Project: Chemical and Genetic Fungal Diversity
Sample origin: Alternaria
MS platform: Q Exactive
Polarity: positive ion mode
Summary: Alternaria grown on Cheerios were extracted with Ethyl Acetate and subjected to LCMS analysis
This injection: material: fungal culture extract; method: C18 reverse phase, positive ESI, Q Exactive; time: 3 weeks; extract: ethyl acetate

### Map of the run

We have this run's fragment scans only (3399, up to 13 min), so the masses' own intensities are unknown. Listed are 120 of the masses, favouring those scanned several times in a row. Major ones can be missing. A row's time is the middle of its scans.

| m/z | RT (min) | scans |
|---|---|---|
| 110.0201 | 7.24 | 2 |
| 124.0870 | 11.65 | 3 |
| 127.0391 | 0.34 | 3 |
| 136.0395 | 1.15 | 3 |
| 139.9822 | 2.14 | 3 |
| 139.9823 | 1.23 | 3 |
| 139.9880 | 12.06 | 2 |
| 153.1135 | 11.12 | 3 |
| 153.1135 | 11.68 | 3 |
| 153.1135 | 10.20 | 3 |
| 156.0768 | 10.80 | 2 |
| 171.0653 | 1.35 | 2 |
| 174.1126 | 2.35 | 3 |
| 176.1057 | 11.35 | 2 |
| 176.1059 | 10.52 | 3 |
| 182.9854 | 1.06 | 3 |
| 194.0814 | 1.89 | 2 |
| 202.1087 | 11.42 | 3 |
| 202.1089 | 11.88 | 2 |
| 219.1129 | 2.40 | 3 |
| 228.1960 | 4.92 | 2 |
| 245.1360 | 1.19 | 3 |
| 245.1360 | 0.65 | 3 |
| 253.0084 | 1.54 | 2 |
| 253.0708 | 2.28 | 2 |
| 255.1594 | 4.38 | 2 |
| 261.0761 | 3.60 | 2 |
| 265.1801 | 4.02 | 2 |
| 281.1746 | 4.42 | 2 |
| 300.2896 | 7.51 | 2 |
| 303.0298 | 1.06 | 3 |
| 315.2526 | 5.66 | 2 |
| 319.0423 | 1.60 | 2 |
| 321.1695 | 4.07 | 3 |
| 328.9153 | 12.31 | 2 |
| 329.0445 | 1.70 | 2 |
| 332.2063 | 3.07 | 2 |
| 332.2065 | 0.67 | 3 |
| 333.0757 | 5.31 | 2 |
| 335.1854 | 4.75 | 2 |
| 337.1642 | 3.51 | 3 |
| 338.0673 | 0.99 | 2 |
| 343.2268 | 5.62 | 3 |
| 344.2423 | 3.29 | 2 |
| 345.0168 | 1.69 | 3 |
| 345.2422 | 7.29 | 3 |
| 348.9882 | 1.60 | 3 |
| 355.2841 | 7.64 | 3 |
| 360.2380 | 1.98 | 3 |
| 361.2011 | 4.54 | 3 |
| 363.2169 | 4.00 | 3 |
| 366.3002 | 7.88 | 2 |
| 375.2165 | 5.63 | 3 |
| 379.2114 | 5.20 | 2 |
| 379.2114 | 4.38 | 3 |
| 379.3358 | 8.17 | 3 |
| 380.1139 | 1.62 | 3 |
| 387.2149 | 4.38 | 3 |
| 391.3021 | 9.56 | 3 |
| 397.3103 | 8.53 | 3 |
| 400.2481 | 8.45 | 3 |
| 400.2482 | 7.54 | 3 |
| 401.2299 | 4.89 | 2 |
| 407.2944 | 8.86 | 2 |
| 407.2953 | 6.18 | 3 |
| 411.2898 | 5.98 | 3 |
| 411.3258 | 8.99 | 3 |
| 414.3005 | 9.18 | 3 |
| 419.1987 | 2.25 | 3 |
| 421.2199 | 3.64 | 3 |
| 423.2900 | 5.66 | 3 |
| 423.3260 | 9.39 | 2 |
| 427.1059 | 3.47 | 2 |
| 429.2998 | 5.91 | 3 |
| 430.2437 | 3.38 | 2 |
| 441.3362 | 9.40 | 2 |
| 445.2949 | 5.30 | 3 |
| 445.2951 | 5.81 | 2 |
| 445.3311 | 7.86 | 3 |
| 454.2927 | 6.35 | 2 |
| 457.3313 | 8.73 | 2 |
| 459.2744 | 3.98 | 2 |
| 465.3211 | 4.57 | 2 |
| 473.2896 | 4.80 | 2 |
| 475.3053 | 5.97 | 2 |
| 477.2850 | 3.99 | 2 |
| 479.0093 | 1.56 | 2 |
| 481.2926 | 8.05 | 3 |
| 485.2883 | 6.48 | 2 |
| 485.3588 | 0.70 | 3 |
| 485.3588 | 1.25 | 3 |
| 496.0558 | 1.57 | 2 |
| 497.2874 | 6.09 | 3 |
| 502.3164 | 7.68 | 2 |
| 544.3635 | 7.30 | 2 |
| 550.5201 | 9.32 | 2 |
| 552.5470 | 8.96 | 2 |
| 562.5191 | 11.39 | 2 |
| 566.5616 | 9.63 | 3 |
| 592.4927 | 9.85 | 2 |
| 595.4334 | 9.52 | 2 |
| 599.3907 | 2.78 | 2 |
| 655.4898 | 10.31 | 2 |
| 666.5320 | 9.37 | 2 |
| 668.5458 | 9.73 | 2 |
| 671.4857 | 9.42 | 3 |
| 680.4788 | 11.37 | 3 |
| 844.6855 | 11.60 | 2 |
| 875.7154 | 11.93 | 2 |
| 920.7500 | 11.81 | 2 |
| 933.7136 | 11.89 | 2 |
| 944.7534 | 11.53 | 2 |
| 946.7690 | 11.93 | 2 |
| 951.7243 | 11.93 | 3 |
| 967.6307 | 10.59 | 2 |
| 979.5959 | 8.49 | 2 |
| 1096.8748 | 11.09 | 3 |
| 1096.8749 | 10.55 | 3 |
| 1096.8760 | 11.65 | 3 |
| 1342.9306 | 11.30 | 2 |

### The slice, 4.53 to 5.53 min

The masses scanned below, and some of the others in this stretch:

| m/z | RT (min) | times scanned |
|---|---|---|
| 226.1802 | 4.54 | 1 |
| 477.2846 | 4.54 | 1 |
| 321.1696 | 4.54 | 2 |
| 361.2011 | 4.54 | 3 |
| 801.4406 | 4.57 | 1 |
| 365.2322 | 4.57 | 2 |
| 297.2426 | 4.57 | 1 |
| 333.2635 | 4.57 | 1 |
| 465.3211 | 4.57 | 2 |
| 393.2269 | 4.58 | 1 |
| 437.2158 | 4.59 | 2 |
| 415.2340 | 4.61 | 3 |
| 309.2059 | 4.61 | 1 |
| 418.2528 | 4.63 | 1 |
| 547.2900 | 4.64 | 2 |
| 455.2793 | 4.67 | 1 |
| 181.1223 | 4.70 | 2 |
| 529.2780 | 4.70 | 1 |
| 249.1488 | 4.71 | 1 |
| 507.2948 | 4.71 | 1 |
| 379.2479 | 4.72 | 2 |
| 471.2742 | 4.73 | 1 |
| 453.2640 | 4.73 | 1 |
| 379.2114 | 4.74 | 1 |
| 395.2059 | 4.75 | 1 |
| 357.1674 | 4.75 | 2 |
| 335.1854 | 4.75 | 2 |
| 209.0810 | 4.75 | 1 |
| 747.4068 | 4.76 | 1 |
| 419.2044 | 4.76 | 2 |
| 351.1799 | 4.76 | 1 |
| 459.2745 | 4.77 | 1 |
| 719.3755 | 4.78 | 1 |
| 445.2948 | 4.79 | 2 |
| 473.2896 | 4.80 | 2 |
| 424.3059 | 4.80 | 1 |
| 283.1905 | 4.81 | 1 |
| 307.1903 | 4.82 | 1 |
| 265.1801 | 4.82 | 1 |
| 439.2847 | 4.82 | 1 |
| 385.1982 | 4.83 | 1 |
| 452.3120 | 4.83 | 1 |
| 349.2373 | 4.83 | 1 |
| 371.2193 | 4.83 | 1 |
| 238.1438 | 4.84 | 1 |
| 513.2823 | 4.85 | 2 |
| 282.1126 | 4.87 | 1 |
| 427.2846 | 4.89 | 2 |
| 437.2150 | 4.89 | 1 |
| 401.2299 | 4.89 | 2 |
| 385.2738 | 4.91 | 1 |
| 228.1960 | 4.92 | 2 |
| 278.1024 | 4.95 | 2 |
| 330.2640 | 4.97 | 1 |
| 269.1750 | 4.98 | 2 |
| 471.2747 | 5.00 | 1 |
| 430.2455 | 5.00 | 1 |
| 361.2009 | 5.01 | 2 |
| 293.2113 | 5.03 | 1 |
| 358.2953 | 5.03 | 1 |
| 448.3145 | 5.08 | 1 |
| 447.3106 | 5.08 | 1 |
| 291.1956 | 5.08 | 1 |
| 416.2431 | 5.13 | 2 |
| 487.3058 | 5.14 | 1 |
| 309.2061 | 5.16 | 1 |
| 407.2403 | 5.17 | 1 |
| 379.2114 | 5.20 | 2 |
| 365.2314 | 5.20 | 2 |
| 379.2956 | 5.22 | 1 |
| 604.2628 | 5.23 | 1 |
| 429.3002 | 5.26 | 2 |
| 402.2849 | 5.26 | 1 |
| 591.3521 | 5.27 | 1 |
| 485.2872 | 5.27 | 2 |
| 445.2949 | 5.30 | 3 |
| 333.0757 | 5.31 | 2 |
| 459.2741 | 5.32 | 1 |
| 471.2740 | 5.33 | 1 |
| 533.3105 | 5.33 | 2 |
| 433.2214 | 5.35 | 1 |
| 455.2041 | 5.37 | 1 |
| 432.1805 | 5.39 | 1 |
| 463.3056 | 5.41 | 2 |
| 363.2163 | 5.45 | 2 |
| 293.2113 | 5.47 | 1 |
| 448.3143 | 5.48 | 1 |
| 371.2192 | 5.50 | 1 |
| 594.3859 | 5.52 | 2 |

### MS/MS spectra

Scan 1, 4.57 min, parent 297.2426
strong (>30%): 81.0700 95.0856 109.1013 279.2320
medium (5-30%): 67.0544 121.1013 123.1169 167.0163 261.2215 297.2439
The ion is C18H33O3+. Confidence 1.00.
Fragment ions:
m/z 67.0544 C5H7+
m/z 81.0700 C6H9+
m/z 95.0856 C7H11+
m/z 109.1013 C8H13+
m/z 123.1169 C9H15+
m/z 261.2215 C18H29O+ loss of 2 H2O
m/z 279.2320 C18H31O2+ loss of H2O
m/z 297.2439 precursor

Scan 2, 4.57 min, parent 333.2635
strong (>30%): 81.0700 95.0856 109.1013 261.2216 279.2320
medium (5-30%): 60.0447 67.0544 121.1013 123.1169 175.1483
Likely formula C18H36O5 ([M+H]+, ion C18H37O5+). Confidence 0.96. Class: Fatty Acyls.
Fragment ions:
m/z 67.0544 C5H7+
m/z 81.0700 C6H9+
m/z 95.0856 C7H11+
m/z 109.1013 C8H13+
m/z 123.1169 C9H15+
m/z 175.1483 C13H19+
m/z 261.2216 C18H29O+
m/z 279.2320 C18H31O2+ loss of 3 H2O

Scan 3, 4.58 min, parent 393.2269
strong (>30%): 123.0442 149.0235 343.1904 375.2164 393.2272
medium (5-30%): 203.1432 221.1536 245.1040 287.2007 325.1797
The ion is C22H33O6+. Confidence 1.00. Class: Prenol lipids.
Fragment ions:
m/z 123.0442 C7H7O2+
m/z 149.0235 C8H5O3+
m/z 203.1432 C14H19O+
m/z 221.1536 C14H21O2+
m/z 287.2007 C19H27O2+
m/z 325.1797 C21H25O3+
m/z 343.1904 C21H27O4+
m/z 375.2164 C22H31O5+ loss of H2O
m/z 393.2272 precursor

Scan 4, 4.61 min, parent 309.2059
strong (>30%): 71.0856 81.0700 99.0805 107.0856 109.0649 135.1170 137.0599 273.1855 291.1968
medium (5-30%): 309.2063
The ion is C18H29O4+. Confidence 1.00.
Fragment ions:
m/z 71.0856 C5H11+
m/z 81.0700 C6H9+
m/z 99.0805 C6H11O+
m/z 107.0856 C8H11+
m/z 109.0649 C7H9O+
m/z 135.1170 C10H15+
m/z 137.0599 C8H9O2+
m/z 273.1855 C18H25O2+ loss of 2 H2O
m/z 309.2063 precursor

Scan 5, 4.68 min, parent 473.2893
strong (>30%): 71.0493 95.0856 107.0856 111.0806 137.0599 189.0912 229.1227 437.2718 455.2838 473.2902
The ion is C28H41O6+. Confidence 0.98.
Fragment ions:
m/z 71.0493 C4H7O+
m/z 95.0856 C7H11+
m/z 107.0856 C8H11+
m/z 111.0806 C7H11O+
m/z 137.0599 C8H9O2+
m/z 189.0912 C12H13O2+
m/z 229.1227 C15H17O2+
m/z 473.2902 precursor

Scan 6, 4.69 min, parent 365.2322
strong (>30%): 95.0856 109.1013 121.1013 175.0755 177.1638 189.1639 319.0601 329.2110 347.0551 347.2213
Likely formula C21H32O5 ([M+H]+, ion C21H33O5+). Confidence 0.97.
Fragment ions:
m/z 95.0856 C7H11+
m/z 109.1013 C8H13+
m/z 175.0755 C11H11O2+
m/z 177.1638 C13H21+
m/z 189.1639 C14H21+
m/z 329.2110 C21H29O3+ loss of 2 H2O
m/z 347.2213 C21H31O4+ loss of H2O

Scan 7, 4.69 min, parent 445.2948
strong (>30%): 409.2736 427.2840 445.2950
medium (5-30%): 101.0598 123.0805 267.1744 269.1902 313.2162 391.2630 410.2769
The ion is C27H41O5+. Confidence 1.00.
Fragment ions:
m/z 101.0598 C5H9O2+
m/z 123.0805 C8H11O+
m/z 267.1744 C19H23O+
m/z 269.1902 C19H25O+
m/z 313.2162 C21H29O2+
m/z 391.2630 C27H35O2+ loss of 3 H2O
m/z 409.2736 C27H37O3+ loss of 2 H2O
m/z 427.2840 C27H39O4+ loss of H2O
m/z 445.2950 precursor

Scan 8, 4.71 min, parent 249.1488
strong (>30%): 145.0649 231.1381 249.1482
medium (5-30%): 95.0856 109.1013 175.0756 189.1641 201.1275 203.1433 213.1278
The ion is C15H21O3+. Confidence 1.00.
Fragment ions:
m/z 95.0856 C7H11+
m/z 109.1013 C8H13+
m/z 145.0649 C10H9O+
m/z 175.0756 C11H11O2+ loss of C4H10O
m/z 201.1275 C14H17O+ loss of CH4O2
m/z 203.1433 C14H19O+ loss of CH2O2
m/z 213.1278 C15H17O+ loss of 2 H2O
m/z 231.1381 C15H19O2+ loss of H2O
m/z 249.1482 precursor

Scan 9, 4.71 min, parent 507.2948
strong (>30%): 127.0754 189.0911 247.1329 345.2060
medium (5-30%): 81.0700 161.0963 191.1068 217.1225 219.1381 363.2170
The ion is C28H43O8+. Confidence 0.94.
Fragment ions:
m/z 81.0700 C6H9+
m/z 127.0754 C7H11O2+
m/z 161.0963 C11H13O+
m/z 189.0911 C12H13O2+
m/z 191.1068 C12H15O2+
m/z 217.1225 C14H17O2+
m/z 219.1381 C14H19O2+
m/z 247.1329 C15H19O3+
m/z 345.2060 C21H29O4+
m/z 363.2170 C21H31O5+

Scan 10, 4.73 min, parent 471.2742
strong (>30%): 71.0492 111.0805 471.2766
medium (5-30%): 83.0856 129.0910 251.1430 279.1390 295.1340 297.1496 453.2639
The ion is C28H39O6+. Confidence 1.00.
Fragment ions:
m/z 71.0492 C4H7O+
m/z 83.0856 C6H11+
m/z 111.0805 C7H11O+
m/z 129.0910 C7H13O2+
m/z 251.1430 C18H19O+
m/z 279.1390 C19H19O2+
m/z 295.1340 C19H19O3+
m/z 297.1496 C19H21O3+
m/z 453.2639 C28H37O5+ loss of H2O
m/z 471.2766 precursor

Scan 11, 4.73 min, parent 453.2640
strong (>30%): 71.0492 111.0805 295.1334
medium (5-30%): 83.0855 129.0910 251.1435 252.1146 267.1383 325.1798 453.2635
The ion is C28H37O5+. Confidence 0.99.
Fragment ions:
m/z 71.0492 C4H7O+
m/z 83.0855 C6H11+
m/z 111.0805 C7H11O+
m/z 129.0910 C7H13O2+
m/z 251.1435 C18H19O+
m/z 252.1146 C17H16O2+•
m/z 267.1383 C18H19O2+
m/z 295.1334 C19H19O3+
m/z 325.1798 C21H25O3+
m/z 453.2635 precursor

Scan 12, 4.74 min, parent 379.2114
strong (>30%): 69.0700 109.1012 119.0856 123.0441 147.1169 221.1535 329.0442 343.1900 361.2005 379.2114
The ion is C21H31O6+. Confidence 1.00.
Fragment ions:
m/z 69.0700 C5H9+
m/z 109.1012 C8H13+
m/z 119.0856 C9H11+
m/z 123.0441 C7H7O2+
m/z 147.1169 C11H15+
m/z 221.1535 C14H21O2+
m/z 343.1900 C21H27O4+ loss of 2 H2O
m/z 361.2005 C21H29O5+ loss of H2O
m/z 379.2114 precursor

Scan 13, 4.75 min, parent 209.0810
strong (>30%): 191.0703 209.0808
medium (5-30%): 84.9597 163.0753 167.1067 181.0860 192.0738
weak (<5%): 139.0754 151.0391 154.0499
Likely formula C11H12O4 ([M+H]+, ion C11H13O4+). Confidence 0.84.
Fragment ions:
m/z 163.0753 C10H11O2+ loss of CH2O2
m/z 181.0860 C10H13O3+ loss of CO
m/z 191.0703 C11H11O3+ loss of H2O
m/z 209.0808 precursor
Candidates for C11H12O4 [M+H]+, with the chance of each:
6-Methoxymellein, COc1cc(O)c2c(c1)CC(C)OC2=O 6%
Monaschromone, Cc1c(O)cc2c(c1O)C(=O)OC(C)C2 4%
2,4-dihydroxy-3-methyl-6-(2-oxopropyl)benzaldehyde, CC(=O)Cc1cc(O)c(C)c(O)c1C=O 3%
none of these 87%

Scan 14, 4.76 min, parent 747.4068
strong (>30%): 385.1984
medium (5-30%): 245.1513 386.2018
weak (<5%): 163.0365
The ion is C42H60NaO10+. Confidence 0.97. Class: Naphthopyrans.
Fragment ions:
m/z 245.1513 C14H22NaO2+
m/z 385.1984 C21H30NaO5+

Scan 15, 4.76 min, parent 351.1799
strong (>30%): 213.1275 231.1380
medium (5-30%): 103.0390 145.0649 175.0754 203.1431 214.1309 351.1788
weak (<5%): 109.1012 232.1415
Likely formula C19H26O6 ([M+H]+, ion C19H27O6+). Confidence 0.97.
Fragment ions:
m/z 103.0390 C4H7O3+
m/z 109.1012 C8H13+
m/z 145.0649 C10H9O+
m/z 175.0754 C11H11O2+
m/z 203.1431 C14H19O+
m/z 213.1275 C15H17O+
m/z 231.1380 C15H19O2+
m/z 351.1788 precursor

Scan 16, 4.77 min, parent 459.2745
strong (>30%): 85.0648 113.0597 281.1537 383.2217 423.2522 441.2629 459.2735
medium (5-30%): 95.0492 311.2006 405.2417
The ion is C27H39O6+. Confidence 1.00.
Fragment ions:
m/z 85.0648 C5H9O+
m/z 95.0492 C6H7O+
m/z 113.0597 C6H9O2+
m/z 281.1537 C19H21O2+
m/z 311.2006 C21H27O2+
m/z 383.2217 C24H31O4+ loss of C3H8O2
m/z 405.2417 C27H33O3+ loss of 3 H2O
m/z 423.2522 C27H35O4+ loss of 2 H2O
m/z 441.2629 C27H37O5+ loss of H2O
m/z 459.2735 precursor

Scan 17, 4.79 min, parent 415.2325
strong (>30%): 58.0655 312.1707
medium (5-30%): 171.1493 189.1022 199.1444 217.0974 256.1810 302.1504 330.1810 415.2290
[M+H]+ of C22H30N4O4. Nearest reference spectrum Tentoxin, C(C(C)C)C1NC(=O)C(C)N(C)C(=O)CNC(=O)C(=Cc2ccccc2)N(C)C1=O; the fit is partial, so an isomer is as likely. (Organic acids and derivatives > Carboxylic acids and derivatives).
Fragment ions:
m/z 58.0655 C3H8N+
m/z 171.1493 C9H19N2O+
m/z 189.1022 C11H13N2O+
m/z 199.1444 C10H19N2O2+
m/z 217.0974 C12H13N2O2+
m/z 256.1810 C16H22N3+
m/z 302.1504 C16H20N3O3+
m/z 312.1707 C18H22N3O2+
m/z 330.1810 C18H24N3O3+ loss of C4H7NO

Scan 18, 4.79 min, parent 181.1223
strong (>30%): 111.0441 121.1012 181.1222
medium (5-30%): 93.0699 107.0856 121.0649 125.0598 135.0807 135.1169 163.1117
The ion is C11H17O2+. Confidence 1.00.
Fragment ions:
m/z 93.0699 C7H9+ loss of C4H8O2
m/z 107.0856 C8H11+ loss of C3H6O2
m/z 111.0441 C6H7O2+ loss of C5H10
m/z 121.0649 C8H9O+ loss of C3H8O
m/z 125.0598 C7H9O2+ loss of C4H8
m/z 135.0807 C9H11O+ loss of C2H6O
m/z 135.1169 C10H15+ loss of CH2O2
m/z 163.1117 C11H15O+ loss of H2O
m/z 181.1222 precursor

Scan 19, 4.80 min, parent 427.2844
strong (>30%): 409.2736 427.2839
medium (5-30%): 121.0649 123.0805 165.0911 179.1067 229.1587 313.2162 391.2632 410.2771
The ion is C27H39O4+. Confidence 1.00.
Fragment ions:
m/z 121.0649 C8H9O+
m/z 123.0805 C8H11O+
m/z 165.0911 C10H13O2+
m/z 179.1067 C11H15O2+
m/z 229.1587 C16H21O+
m/z 313.2162 C21H29O2+
m/z 391.2632 C27H35O2+ loss of 2 H2O
m/z 409.2736 C27H37O3+ loss of H2O
m/z 427.2839 precursor

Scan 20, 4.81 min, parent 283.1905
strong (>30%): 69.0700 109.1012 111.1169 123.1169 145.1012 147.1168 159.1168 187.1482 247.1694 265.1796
Likely formula C16H26O4 ([M+H]+, ion C16H27O4+). Confidence 0.95.
Fragment ions:
m/z 69.0700 C5H9+
m/z 109.1012 C8H13+
m/z 111.1169 C8H15+
m/z 123.1169 C9H15+
m/z 145.1012 C11H13+
m/z 147.1168 C11H15+
m/z 187.1482 C14H19+
m/z 247.1694 C16H23O2+ loss of 2 H2O
m/z 265.1796 C16H25O3+ loss of H2O

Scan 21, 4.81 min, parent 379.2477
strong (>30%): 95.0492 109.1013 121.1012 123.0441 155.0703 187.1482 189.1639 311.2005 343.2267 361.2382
The ion is C22H35O5+. Confidence 1.00. Class: Prenol lipids.
Fragment ions:
m/z 95.0492 C6H7O+
m/z 109.1013 C8H13+
m/z 123.0441 C7H7O2+
m/z 155.0703 C8H11O3+
m/z 187.1482 C14H19+
m/z 189.1639 C14H21+
m/z 311.2005 C21H27O2+
m/z 343.2267 C22H31O3+ loss of 2 H2O
m/z 361.2382 C22H33O4+ loss of H2O

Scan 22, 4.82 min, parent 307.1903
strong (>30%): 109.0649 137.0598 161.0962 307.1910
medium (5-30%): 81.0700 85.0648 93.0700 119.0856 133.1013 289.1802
The ion is C18H27O4+. Confidence 1.00.
Fragment ions:
m/z 81.0700 C6H9+
m/z 85.0648 C5H9O+
m/z 93.0700 C7H9+
m/z 109.0649 C7H9O+
m/z 119.0856 C9H11+
m/z 133.1013 C10H13+
m/z 137.0598 C8H9O2+
m/z 161.0962 C11H13O+
m/z 289.1802 C18H25O3+ loss of H2O
m/z 307.1910 precursor

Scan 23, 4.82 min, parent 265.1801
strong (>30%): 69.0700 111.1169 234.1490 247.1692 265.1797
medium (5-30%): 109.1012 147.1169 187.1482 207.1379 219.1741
Elutes with scan 20, and the two masses fit one molecule, C16H26O4, as [M+H]+ there and [M+H-H2O]+ here. The ion is then C16H25O3+.
Fragment ions:
m/z 69.0700 C5H9+
m/z 109.1012 C8H13+
m/z 111.1169 C8H15+
m/z 147.1169 C11H15+
m/z 187.1482 C14H19+ loss of C2H6O3
m/z 207.1379 C13H19O2+ loss of C3H6O
m/z 219.1741 C15H23O+ loss of CH2O2
m/z 247.1692 C16H23O2+ loss of H2O
m/z 265.1797 precursor

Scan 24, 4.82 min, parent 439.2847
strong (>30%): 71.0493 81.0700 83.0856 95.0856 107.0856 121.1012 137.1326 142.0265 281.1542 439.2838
Level 4: C28H39O4+.
Fragment ions:
m/z 71.0493 C4H7O+
m/z 81.0700 C6H9+
m/z 83.0856 C6H11+
m/z 95.0856 C7H11+
m/z 107.0856 C8H11+
m/z 137.1326 C10H17+
m/z 142.0265 C6H6O4+•
m/z 281.1542 C19H21O2+
m/z 439.2838 precursor

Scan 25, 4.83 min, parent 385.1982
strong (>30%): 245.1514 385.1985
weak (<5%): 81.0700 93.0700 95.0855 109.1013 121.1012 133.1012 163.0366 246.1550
Likely formula C21H30O5 ([M+Na]+, ion C21H30NaO5+). Confidence 0.92.
Fragment ions:
m/z 81.0700 C6H9+
m/z 93.0700 C7H9+
m/z 95.0855 C7H11+
m/z 109.1013 C8H13+
m/z 163.0366 C7H8NaO3+
m/z 245.1514 C14H22NaO2+
m/z 385.1985 precursor

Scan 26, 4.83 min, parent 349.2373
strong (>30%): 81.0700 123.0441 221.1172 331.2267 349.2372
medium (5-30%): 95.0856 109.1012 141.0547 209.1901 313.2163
Likely formula C21H32O4 ([M+H]+, ion C21H33O4+). Confidence 0.81. Class: Prenol lipids.
Fragment ions:
m/z 81.0700 C6H9+
m/z 95.0856 C7H11+
m/z 109.1012 C8H13+
m/z 123.0441 C7H7O2+
m/z 141.0547 C7H9O3+
m/z 209.1901 C14H25O+
m/z 221.1172 C13H17O3+
m/z 313.2163 C21H29O2+ loss of 2 H2O
m/z 331.2267 C21H31O3+ loss of H2O
m/z 349.2372 precursor

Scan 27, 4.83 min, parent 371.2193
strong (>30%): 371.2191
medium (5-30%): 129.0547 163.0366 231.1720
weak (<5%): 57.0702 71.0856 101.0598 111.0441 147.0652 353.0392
Elutes with scan 26, and together they fit one molecule, C21H32O4, as [M+H]+ there and [M+Na]+ here. So this ion is probably C21H32NaO4+.
Fragment ions:
m/z 57.0702 C4H9+
m/z 71.0856 C5H11+
m/z 101.0598 C5H9O2+
m/z 111.0441 C6H7O2+
m/z 129.0547 C6H9O3+
m/z 147.0652 C6H11O4+
m/z 163.0366 C7H8NaO3+
m/z 231.1720 C14H24NaO+
m/z 371.2191 precursor

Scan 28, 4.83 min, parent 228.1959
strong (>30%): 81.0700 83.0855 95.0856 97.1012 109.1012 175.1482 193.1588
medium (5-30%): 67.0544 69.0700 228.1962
The ion is C13H26NO2+. Confidence 1.00. Class: Fatty Acyls.
Fragment ions:
m/z 67.0544 C5H7+
m/z 69.0700 C5H9+
m/z 81.0700 C6H9+
m/z 83.0855 C6H11+
m/z 95.0856 C7H11+
m/z 97.1012 C7H13+
m/z 109.1012 C8H13+
m/z 175.1482 C13H19+ loss of 2 H2O + NH3
m/z 193.1588 C13H21O+ loss of H2O + NH3
m/z 228.1962 precursor

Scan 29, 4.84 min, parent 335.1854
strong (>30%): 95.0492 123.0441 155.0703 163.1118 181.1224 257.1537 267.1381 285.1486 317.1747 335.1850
The ion is C19H27O5+. Confidence 1.00.
Fragment ions:
m/z 95.0492 C6H7O+
m/z 123.0441 C7H7O2+
m/z 155.0703 C8H11O3+
m/z 163.1118 C11H15O+
m/z 181.1224 C11H17O2+
m/z 257.1537 C17H21O2+ loss of C2H6O3
m/z 267.1381 C18H19O2+
m/z 285.1486 C18H21O3+
m/z 317.1747 C19H25O4+ loss of H2O
m/z 335.1850 precursor

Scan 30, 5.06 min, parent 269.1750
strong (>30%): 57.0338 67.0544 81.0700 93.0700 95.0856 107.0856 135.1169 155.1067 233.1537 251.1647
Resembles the [M+H-H2O]+ spectrum of FA 18:2;O3 (m/z 311.2217); the precursor differs by -C3H6. (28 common, 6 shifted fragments) Ion formula C15H25O4+. Treat the relationship as a lead only.
Fragment ions:
m/z 67.0544 C5H7+
m/z 81.0700 C6H9+
m/z 93.0700 C7H9+
m/z 95.0856 C7H11+
m/z 107.0856 C8H11+
m/z 135.1169 C10H15+
m/z 233.1537 C15H21O2+ loss of 2 H2O
m/z 251.1647 C15H23O3+ loss of H2O

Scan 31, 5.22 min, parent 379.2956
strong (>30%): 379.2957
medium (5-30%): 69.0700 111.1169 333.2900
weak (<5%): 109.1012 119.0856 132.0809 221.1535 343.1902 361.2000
Tentative composition C22H39N2O3+. Confidence 0.57.
Fragment ions:
m/z 69.0700 C5H9+
m/z 109.1012 C8H13+
m/z 111.1169 C8H15+
m/z 119.0856 C9H11+
m/z 132.0809 C9H10N+
m/z 221.1535 C14H21O2+
m/z 333.2900 C21H37N2O+ loss of CH2O2
m/z 379.2957 precursor

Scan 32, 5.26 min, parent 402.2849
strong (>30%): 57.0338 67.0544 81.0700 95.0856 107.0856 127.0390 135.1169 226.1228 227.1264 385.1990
Likely formula C21H36O6 ([M+NH4]+, ion C21H40NO6+). Confidence 0.96.
Fragment ions:
m/z 57.0338 C3H5O+
m/z 67.0544 C5H7+
m/z 81.0700 C6H9+
m/z 95.0856 C7H11+
m/z 107.0856 C8H11+
m/z 127.0390 C6H7O3+
m/z 135.1169 C10H15+

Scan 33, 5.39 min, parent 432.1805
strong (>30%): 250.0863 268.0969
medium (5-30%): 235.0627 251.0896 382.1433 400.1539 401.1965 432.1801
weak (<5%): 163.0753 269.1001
The ion is C26H26NO5+. Confidence 0.94.
Fragment ions:
m/z 250.0863 C16H12NO2+
m/z 268.0969 C16H14NO3+
m/z 382.1433 C25H20NO3+
m/z 400.1539 C25H22NO4+ loss of CH4O
m/z 432.1801 precursor

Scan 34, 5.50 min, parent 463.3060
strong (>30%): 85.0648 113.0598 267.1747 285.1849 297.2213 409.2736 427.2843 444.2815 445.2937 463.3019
Precursor loses 2 H2O to 427.2843, 3 H2O to 409.2736. Candidate ion formulas, none certain: C27H43O6+, score 0.92. If C27H43O6+: assigned product ions: 445.2937 C27H41O5+, 427.2843 C27H39O4+, 409.2736 C27H37O3+, 297.2213 C21H29O+, 285.1849 C19H25O2+, 113.0598 C6H9O2+, 85.0648 C5H9O+. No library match.

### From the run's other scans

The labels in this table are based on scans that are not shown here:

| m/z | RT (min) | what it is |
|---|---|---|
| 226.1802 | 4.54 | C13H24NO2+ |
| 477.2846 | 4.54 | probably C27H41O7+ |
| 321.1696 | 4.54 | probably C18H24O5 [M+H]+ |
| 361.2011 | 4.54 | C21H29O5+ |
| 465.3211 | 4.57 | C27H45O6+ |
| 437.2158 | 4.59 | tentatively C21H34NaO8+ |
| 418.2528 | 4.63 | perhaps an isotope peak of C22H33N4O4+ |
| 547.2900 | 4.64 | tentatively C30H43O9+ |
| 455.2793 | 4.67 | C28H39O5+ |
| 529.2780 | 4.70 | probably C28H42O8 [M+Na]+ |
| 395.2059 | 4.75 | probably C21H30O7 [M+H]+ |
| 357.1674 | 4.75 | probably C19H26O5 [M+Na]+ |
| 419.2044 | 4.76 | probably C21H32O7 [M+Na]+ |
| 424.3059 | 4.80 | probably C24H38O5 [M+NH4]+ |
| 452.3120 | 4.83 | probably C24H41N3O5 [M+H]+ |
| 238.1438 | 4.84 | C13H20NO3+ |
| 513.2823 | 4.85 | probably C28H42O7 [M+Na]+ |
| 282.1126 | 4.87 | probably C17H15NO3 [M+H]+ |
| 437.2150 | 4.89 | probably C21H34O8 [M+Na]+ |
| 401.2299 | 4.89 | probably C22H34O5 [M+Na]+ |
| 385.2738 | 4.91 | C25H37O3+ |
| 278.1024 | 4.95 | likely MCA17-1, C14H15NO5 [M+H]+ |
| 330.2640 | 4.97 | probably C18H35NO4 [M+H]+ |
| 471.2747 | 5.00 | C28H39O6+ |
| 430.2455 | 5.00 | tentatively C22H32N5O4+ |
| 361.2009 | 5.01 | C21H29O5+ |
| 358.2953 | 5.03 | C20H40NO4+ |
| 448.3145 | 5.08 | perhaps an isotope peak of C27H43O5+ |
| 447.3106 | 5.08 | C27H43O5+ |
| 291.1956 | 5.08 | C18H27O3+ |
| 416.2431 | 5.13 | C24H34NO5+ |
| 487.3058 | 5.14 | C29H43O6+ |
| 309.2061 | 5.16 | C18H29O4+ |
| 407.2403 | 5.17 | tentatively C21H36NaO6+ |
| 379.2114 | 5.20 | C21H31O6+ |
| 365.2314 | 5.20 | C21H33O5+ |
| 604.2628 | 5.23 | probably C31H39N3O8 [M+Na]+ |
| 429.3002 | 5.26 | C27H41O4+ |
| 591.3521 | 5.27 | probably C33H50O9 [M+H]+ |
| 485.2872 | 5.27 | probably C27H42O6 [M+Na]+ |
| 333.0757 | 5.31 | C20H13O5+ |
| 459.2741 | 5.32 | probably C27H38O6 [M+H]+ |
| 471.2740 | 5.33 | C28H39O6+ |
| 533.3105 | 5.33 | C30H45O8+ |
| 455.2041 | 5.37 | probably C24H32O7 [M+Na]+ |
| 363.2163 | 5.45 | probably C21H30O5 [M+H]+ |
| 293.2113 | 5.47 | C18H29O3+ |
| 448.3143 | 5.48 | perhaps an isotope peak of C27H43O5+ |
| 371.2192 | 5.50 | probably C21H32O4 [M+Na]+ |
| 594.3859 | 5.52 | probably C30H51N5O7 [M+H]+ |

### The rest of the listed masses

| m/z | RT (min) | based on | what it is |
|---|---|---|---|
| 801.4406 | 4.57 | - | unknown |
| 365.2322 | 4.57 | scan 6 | probably C21H32O5 [M+H]+ |
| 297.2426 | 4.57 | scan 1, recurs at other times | C18H33O3+ (perhaps background, or a peak's tail) |
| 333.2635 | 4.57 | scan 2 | probably C18H36O5 [M+H]+ |
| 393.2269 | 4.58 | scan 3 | C22H33O6+ |
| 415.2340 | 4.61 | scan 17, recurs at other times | tentatively Tentoxin or an isomer, C22H30N4O4 [M+H]+ (perhaps background, or a peak's tail) |
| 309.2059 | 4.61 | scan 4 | C18H29O4+ |
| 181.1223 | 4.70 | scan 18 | C11H17O2+ |
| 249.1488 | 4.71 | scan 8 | C15H21O3+ |
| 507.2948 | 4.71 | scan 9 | C28H43O8+ |
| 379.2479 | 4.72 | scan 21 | C22H35O5+ |
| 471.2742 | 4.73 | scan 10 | C28H39O6+ |
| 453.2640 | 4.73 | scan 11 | C28H37O5+ |
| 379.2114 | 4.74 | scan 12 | C21H31O6+ |
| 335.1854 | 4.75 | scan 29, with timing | probably [M+H]+ of the molecule that gives 357.1674 (C19H26O5) |
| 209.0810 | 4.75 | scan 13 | probably C11H12O4 [M+H]+ |
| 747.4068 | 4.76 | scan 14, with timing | probably [2M+Na]+ of the molecule that gives 385.1982 (C21H30O5) |
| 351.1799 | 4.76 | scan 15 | probably C19H26O6 [M+H]+ |
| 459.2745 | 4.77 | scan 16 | C27H39O6+ |
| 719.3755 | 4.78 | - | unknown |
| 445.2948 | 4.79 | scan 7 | C27H41O5+ |
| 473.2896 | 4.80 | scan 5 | C28H41O6+ |
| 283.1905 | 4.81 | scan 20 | probably C16H26O4 [M+H]+ |
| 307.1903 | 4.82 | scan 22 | C18H27O4+ |
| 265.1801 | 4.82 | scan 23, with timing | probably [M+H-H2O]+ of the molecule that gives 283.1905 (C16H26O4) |
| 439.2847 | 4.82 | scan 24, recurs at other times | C28H39O4+ (perhaps background, or a peak's tail) |
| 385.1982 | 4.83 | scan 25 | probably C21H30O5 [M+Na]+ |
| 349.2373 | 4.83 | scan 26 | probably C21H32O4 [M+H]+ |
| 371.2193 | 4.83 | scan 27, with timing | probably [M+Na]+ of the molecule that gives 349.2373 (C21H32O4) |
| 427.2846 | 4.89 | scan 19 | C27H39O4+ |
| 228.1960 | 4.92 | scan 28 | C13H26NO2+ |
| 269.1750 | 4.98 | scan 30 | C15H25O4+ |
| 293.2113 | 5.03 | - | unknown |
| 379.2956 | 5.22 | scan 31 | tentatively C22H39N2O3+ |
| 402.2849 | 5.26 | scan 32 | probably C21H36O6 [M+NH4]+ |
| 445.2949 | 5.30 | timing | probably [M+H-H2O]+ of the molecule that gives 485.2872 (C27H42O6) |
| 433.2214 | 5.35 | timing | probably [M+H]+ of the molecule that gives 455.2041 (C24H32O7) |
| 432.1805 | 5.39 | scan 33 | C26H26NO5+ |
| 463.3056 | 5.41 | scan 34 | unknown |

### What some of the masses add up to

- At 4.75 min, 2 masses probably come from one molecule, C19H26O5: 357.1674 [M+Na]+ and 335.1854 [M+H]+.
- At 4.81 min, 2 masses probably come from one molecule, C16H26O4: 283.1905 [M+H]+ and 265.1801 [M+H-H2O]+.
- At 4.83 min, 2 masses probably come from one molecule, C21H30O5: 385.1982 [M+Na]+ and 747.4068 [2M+Na]+.
- At 4.83 min, 2 masses probably come from one molecule, C21H32O4: 349.2373 [M+H]+ and 371.2193 [M+Na]+.
- At 5.27 min, 2 masses probably come from one molecule, C27H42O6: 485.2872 [M+Na]+ and 445.2949 [M+H-H2O]+.
- At 5.37 min, 2 masses probably come from one molecule, C24H32O7: 455.2041 [M+Na]+ and 433.2214 [M+H]+.